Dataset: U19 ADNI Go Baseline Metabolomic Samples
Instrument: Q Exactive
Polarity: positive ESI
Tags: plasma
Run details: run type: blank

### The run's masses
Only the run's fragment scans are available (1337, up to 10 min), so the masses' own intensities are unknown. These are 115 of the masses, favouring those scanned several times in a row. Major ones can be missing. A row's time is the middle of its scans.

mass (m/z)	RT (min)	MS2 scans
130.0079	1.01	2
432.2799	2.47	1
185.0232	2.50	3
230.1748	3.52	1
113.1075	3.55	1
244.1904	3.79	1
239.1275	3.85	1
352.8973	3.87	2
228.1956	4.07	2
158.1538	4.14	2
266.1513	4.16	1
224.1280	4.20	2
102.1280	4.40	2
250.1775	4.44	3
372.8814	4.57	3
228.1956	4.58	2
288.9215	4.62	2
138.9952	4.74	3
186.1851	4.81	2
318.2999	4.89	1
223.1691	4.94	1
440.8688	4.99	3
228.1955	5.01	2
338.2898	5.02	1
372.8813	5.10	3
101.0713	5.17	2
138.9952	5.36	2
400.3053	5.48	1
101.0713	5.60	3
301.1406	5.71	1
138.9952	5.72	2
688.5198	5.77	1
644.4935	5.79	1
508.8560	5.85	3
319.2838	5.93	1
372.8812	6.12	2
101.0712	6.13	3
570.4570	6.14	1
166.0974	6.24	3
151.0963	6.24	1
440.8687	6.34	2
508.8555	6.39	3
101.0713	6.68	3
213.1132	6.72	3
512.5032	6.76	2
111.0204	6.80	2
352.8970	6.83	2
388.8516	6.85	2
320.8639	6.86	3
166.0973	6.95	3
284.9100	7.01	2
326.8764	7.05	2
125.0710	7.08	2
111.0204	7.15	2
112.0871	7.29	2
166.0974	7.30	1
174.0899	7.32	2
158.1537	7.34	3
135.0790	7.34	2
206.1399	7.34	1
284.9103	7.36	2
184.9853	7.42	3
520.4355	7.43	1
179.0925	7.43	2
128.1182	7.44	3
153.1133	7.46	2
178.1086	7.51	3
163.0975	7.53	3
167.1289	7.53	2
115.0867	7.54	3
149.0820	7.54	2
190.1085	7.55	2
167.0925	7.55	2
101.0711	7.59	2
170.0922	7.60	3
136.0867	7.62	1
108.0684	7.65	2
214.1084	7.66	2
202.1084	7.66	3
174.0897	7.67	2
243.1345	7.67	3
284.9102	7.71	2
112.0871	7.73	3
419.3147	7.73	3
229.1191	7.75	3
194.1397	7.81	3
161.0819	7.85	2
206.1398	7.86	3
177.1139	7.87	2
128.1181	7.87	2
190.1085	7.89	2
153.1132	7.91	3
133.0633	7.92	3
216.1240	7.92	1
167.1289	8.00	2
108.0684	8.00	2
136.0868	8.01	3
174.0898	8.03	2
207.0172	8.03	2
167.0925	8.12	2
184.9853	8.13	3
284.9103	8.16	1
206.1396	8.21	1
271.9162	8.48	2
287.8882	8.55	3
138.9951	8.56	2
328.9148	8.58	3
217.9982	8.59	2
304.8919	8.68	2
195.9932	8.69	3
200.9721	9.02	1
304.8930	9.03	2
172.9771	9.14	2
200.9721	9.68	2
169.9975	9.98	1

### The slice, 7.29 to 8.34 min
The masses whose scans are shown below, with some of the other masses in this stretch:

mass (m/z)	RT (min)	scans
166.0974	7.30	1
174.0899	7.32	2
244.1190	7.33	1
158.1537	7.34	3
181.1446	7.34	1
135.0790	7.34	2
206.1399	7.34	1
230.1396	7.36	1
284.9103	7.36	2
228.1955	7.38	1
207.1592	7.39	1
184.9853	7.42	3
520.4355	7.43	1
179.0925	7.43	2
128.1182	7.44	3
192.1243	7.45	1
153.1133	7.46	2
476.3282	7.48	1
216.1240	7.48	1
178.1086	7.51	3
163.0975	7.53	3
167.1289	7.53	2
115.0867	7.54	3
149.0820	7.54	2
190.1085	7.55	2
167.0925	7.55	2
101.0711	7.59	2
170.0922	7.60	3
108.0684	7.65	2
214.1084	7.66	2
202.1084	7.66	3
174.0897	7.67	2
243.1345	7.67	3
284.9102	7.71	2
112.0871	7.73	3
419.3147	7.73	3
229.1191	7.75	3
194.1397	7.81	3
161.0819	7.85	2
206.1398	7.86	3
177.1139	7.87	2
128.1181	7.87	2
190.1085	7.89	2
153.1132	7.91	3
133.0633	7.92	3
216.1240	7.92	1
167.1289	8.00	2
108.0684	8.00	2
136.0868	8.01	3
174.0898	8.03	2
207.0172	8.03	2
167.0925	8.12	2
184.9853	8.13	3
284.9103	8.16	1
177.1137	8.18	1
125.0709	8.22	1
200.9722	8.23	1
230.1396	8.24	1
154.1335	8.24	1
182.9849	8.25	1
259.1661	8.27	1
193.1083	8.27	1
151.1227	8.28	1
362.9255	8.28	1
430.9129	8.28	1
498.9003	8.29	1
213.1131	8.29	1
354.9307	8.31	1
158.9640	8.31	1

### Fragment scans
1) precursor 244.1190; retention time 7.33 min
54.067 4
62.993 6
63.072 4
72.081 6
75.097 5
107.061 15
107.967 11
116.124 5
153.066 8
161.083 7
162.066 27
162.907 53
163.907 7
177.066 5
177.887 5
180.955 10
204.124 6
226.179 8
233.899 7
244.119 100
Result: By mass alone: 162.066 C8H8N3O+, 161.083 C8H9N4+, 107.061 C6H7N2+, 72.081 C4H10N+. No confident formula. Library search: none.

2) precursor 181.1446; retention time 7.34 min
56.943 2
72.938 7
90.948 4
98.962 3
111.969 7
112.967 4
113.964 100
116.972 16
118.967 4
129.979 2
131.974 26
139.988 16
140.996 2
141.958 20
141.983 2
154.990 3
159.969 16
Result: Tentative composition C9H17N4+. The call may need more than this one scan. Some main peaks are unassigned, so the spectrum may be mixed.

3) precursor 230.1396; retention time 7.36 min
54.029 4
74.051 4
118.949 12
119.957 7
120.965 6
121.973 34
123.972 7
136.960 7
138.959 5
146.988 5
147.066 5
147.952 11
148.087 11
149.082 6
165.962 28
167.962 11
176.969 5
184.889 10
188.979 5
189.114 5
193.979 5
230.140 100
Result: Tentative composition C12H16N5+. This ion alone may not settle the call.

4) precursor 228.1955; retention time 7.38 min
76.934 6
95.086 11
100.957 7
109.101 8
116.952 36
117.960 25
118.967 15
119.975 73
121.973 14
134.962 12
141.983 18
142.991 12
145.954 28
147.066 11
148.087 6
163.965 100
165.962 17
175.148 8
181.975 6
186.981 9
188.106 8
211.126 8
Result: Tentative composition C13H26NO2+. Some main peaks are unassigned, so the spectrum may be mixed.

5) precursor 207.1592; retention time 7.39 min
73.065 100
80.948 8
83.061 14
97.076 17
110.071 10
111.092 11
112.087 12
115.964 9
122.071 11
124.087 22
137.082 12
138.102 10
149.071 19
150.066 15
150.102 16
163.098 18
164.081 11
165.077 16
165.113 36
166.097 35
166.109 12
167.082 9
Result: Tentative composition C10H23O4+. This scan alone may not settle the call.

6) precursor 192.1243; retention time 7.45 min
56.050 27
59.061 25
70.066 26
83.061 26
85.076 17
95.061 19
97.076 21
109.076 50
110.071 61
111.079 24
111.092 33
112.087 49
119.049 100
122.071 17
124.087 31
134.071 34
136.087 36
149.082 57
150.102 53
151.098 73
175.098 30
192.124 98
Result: Tentative composition C9H14N5+. (p = 0.88).
Fragment ions:
m/z 56.050 C3H6N+
m/z 59.061 C2H7N2+
m/z 70.066 C4H8N+
m/z 83.061 C4H7N2+
m/z 85.076 C4H9N2+
m/z 95.061 C5H7N2+
m/z 97.076 C5H9N2+
m/z 109.076 C6H9N2+
m/z 110.071 C5H8N3+
m/z 111.092 C6H11N2+
m/z 112.087 C5H10N3+
m/z 122.071 C6H8N3+
m/z 124.087 C6H10N3+
m/z 134.071 C7H8N3+
m/z 136.087 C7H10N3+
m/z 149.082 C7H9N4+
m/z 150.102 C8H12N3+
m/z 151.098 C7H11N4+
m/z 175.098 C9H11N4+
m/z 192.124 C9H14N5+ precursor

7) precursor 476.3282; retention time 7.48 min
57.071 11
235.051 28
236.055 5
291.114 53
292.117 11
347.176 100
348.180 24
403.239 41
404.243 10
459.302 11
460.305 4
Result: Tentative composition C28H47NO3P+.

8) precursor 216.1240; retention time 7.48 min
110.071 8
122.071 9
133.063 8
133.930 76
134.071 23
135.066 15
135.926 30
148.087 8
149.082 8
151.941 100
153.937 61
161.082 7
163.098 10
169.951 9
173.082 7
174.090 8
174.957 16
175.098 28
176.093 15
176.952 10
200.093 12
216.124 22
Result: Tentative composition C11H14N5+. This scan alone may not settle the call. Some main peaks are unassigned, so the spectrum may be mixed.

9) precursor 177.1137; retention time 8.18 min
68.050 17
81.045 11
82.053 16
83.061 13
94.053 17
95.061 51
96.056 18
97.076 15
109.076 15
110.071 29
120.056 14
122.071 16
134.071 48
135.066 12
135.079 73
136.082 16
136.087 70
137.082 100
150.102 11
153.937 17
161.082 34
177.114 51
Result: The ion is C9H13N4+. (p = 0.91).
Fragment ions:
m/z 68.050 C4H6N+
m/z 81.045 C4H5N2+
m/z 83.061 C4H7N2+
m/z 94.053 C5H6N2+•
m/z 95.061 C5H7N2+
m/z 96.056 C4H6N3+
m/z 97.076 C5H9N2+
m/z 109.076 C6H9N2+
m/z 110.071 C5H8N3+
m/z 120.056 C6H6N3+
m/z 122.071 C6H8N3+
m/z 134.071 C7H8N3+
m/z 135.066 C6H7N4+
m/z 135.079 C7H9N3+•
m/z 136.087 C7H10N3+
m/z 137.082 C6H9N4+
m/z 150.102 C8H12N3+
m/z 161.082 C8H9N4+
m/z 177.114 C9H13N4+ precursor

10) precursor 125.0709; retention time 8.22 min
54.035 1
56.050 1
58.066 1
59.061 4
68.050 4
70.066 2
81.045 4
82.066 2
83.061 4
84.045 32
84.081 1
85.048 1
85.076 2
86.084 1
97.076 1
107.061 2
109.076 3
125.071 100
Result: The ion is C6H9N2O+. (p = 1.00).
Fragment ions:
m/z 59.061 C2H7N2+
m/z 68.050 C4H6N+
m/z 70.066 C4H8N+
m/z 81.045 C4H5N2+
m/z 82.066 C5H8N+
m/z 83.061 C4H7N2+
m/z 84.045 C4H6NO+
m/z 107.061 C6H7N2+
m/z 125.071 C6H9N2O+ precursor

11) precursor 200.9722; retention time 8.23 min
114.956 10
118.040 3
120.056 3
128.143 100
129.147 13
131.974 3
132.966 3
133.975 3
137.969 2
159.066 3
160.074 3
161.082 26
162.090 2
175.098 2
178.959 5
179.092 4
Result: Reads as inorganic or metal-containing ion. This scan alone may not settle the call. (p = 0.78)

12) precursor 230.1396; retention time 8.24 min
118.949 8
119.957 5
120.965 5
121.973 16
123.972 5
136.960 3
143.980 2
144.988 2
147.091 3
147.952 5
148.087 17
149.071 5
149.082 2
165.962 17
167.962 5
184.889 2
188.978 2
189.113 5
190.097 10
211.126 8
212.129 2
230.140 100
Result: The ion is C12H16N5+. This scan alone may not settle the call.

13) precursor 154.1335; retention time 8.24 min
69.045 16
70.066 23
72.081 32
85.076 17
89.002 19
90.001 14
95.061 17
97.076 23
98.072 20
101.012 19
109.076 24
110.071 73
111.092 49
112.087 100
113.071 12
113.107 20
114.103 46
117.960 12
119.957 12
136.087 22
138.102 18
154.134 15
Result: C8H16N3+; most likely C8H15N3 as [M+H]+. No structure assigned. (p = 0.81).
Fragment ions:
m/z 69.045 C3H5N2+
m/z 70.066 C4H8N+
m/z 72.081 C4H10N+
m/z 85.076 C4H9N2+
m/z 95.061 C5H7N2+
m/z 97.076 C5H9N2+
m/z 98.072 C4H8N3+
m/z 109.076 C6H9N2+
m/z 110.071 C5H8N3+
m/z 111.092 C6H11N2+
m/z 112.087 C5H10N3+
m/z 113.107 C6H13N2+
m/z 114.103 C5H12N3+
m/z 138.102 C7H12N3+
m/z 154.134 C8H16N3+ precursor

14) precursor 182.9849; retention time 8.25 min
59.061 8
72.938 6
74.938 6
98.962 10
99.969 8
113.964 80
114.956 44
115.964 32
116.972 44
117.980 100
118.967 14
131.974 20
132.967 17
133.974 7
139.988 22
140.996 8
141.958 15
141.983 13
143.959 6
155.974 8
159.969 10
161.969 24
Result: Reads as inorganic or metal-containing ion. (p = 0.80)

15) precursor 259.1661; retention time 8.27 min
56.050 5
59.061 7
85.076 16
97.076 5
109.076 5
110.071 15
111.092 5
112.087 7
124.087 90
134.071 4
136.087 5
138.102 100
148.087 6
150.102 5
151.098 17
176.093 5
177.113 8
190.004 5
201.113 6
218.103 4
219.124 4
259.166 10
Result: Tentative composition C13H19N6+. (p = 0.60).
Fragment ions:
m/z 56.050 C3H6N+
m/z 59.061 C2H7N2+
m/z 85.076 C4H9N2+
m/z 97.076 C5H9N2+
m/z 109.076 C6H9N2+
m/z 110.071 C5H8N3+
m/z 111.092 C6H11N2+
m/z 112.087 C5H10N3+
m/z 124.087 C6H10N3+
m/z 134.071 C7H8N3+
m/z 136.087 C7H10N3+
m/z 138.102 C7H12N3+
m/z 148.087 C8H10N3+
m/z 150.102 C8H12N3+
m/z 151.098 C7H11N4+
m/z 176.093 C8H10N5+
m/z 259.166 C13H19N6+ precursor

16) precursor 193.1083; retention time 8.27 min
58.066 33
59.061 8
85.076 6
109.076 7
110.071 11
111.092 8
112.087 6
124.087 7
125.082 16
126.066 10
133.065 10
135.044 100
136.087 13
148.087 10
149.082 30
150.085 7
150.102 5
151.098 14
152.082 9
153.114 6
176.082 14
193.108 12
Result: The ion is C9H13N4O+. This ion alone may not settle the call. (p = 0.94).
Fragment ions:
m/z 58.066 C3H8N+
m/z 59.061 C2H7N2+
m/z 85.076 C4H9N2+
m/z 109.076 C6H9N2+
m/z 110.071 C5H8N3+
m/z 111.092 C6H11N2+
m/z 112.087 C5H10N3+
m/z 124.087 C6H10N3+
m/z 125.082 C5H9N4+
m/z 126.066 C5H8N3O+
m/z 135.044 C6H5N3O+•
m/z 136.087 C7H10N3+
m/z 148.087 C8H10N3+
m/z 149.082 C7H9N4+
m/z 150.102 C8H12N3+
m/z 151.098 C7H11N4+
m/z 152.082 C7H10N3O+
m/z 176.082 C9H10N3O+
m/z 193.108 C9H13N4O+ precursor

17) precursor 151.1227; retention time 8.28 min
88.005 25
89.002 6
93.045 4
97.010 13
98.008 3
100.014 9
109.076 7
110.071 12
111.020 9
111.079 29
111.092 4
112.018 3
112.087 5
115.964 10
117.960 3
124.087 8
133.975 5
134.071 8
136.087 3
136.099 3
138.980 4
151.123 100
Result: Tentative composition C9H15N2+. The call may need more than this one scan.

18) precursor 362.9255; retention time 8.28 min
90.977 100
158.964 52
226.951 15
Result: Reads as salt cluster ion. (p = 0.94)

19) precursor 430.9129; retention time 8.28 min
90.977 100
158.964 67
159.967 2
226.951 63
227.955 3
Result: Reads as salt cluster ion. (p = 0.84)

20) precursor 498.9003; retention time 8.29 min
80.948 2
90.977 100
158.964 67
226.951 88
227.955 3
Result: Reads as salt cluster ion. (p = 0.96)

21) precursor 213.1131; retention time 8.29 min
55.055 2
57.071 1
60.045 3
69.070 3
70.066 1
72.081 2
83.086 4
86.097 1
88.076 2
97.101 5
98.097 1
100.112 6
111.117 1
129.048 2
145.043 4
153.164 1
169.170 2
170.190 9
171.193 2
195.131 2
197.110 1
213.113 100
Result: Tentative composition C12H13N4+. This ion alone may not settle the call.

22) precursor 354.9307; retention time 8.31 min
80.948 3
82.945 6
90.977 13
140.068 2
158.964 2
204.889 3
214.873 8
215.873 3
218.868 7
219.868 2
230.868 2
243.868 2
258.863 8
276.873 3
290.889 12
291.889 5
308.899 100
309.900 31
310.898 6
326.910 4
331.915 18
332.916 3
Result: Reads as inorganic or metal-containing ion. (p = 0.80)

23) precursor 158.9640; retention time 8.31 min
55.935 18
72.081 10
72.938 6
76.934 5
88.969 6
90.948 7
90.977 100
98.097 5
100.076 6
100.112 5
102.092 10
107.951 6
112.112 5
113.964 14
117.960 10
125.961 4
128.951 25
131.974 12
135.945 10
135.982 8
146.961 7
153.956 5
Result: Reads as salt cluster ion. (p = 0.80)

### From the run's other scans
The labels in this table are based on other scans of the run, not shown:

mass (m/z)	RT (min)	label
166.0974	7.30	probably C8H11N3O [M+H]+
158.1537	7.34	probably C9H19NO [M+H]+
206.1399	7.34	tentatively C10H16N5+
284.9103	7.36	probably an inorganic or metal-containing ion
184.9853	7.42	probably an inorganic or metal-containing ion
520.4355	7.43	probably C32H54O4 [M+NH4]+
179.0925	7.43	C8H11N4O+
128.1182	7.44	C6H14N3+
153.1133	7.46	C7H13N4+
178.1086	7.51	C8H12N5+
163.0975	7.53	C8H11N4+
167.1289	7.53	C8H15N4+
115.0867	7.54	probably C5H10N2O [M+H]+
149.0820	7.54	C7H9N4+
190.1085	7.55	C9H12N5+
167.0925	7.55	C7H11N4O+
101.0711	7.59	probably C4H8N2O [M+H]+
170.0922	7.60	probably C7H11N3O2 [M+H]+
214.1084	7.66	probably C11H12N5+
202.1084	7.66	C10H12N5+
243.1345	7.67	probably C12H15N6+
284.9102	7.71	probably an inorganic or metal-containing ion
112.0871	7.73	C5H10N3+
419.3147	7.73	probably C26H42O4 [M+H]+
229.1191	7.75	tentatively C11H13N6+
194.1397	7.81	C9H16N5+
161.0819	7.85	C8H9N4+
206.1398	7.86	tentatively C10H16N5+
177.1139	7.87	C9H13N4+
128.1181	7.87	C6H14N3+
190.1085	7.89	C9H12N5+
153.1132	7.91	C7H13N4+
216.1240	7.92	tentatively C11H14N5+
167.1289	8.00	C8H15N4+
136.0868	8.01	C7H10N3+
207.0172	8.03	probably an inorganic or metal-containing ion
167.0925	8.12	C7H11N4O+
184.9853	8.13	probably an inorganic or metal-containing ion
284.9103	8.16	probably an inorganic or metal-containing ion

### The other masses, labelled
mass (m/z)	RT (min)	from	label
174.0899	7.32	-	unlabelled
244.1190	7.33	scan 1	unlabelled
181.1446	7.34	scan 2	tentatively C9H17N4+ (the spectrum may be mixed)
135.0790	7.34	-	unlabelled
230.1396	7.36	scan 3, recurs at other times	tentatively C12H16N5+ (perhaps background, or a peak's tail)
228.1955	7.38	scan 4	tentatively C13H26NO2+ (the spectrum may be mixed)
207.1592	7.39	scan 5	tentatively C10H23O4+
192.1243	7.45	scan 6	tentatively C9H14N5+
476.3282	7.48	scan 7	tentatively C28H47NO3P+
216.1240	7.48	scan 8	tentatively C11H14N5+ (the spectrum may be mixed)
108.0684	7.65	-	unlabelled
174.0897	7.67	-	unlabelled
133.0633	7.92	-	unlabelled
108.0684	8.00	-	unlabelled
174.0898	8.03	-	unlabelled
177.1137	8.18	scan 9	C9H13N4+
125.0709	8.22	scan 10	C6H9N2O+
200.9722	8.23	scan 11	probably an inorganic or metal-containing ion
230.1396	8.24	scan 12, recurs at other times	probably C12H16N5+ (perhaps background, or a peak's tail)
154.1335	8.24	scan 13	probably C8H15N3 [M+H]+
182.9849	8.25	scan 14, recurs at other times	probably an inorganic or metal-containing ion (perhaps background, or a peak's tail)
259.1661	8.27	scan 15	tentatively C13H19N6+
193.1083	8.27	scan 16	probably C9H13N4O+
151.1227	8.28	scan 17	tentatively C9H15N2+
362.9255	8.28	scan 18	probably a salt cluster ion
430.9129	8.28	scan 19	probably a salt cluster ion
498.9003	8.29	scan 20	probably a salt cluster ion
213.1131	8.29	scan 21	tentatively C12H13N4+
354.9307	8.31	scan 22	probably an inorganic or metal-containing ion
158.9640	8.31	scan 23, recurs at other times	probably a salt cluster ion (perhaps background, or a peak's tail)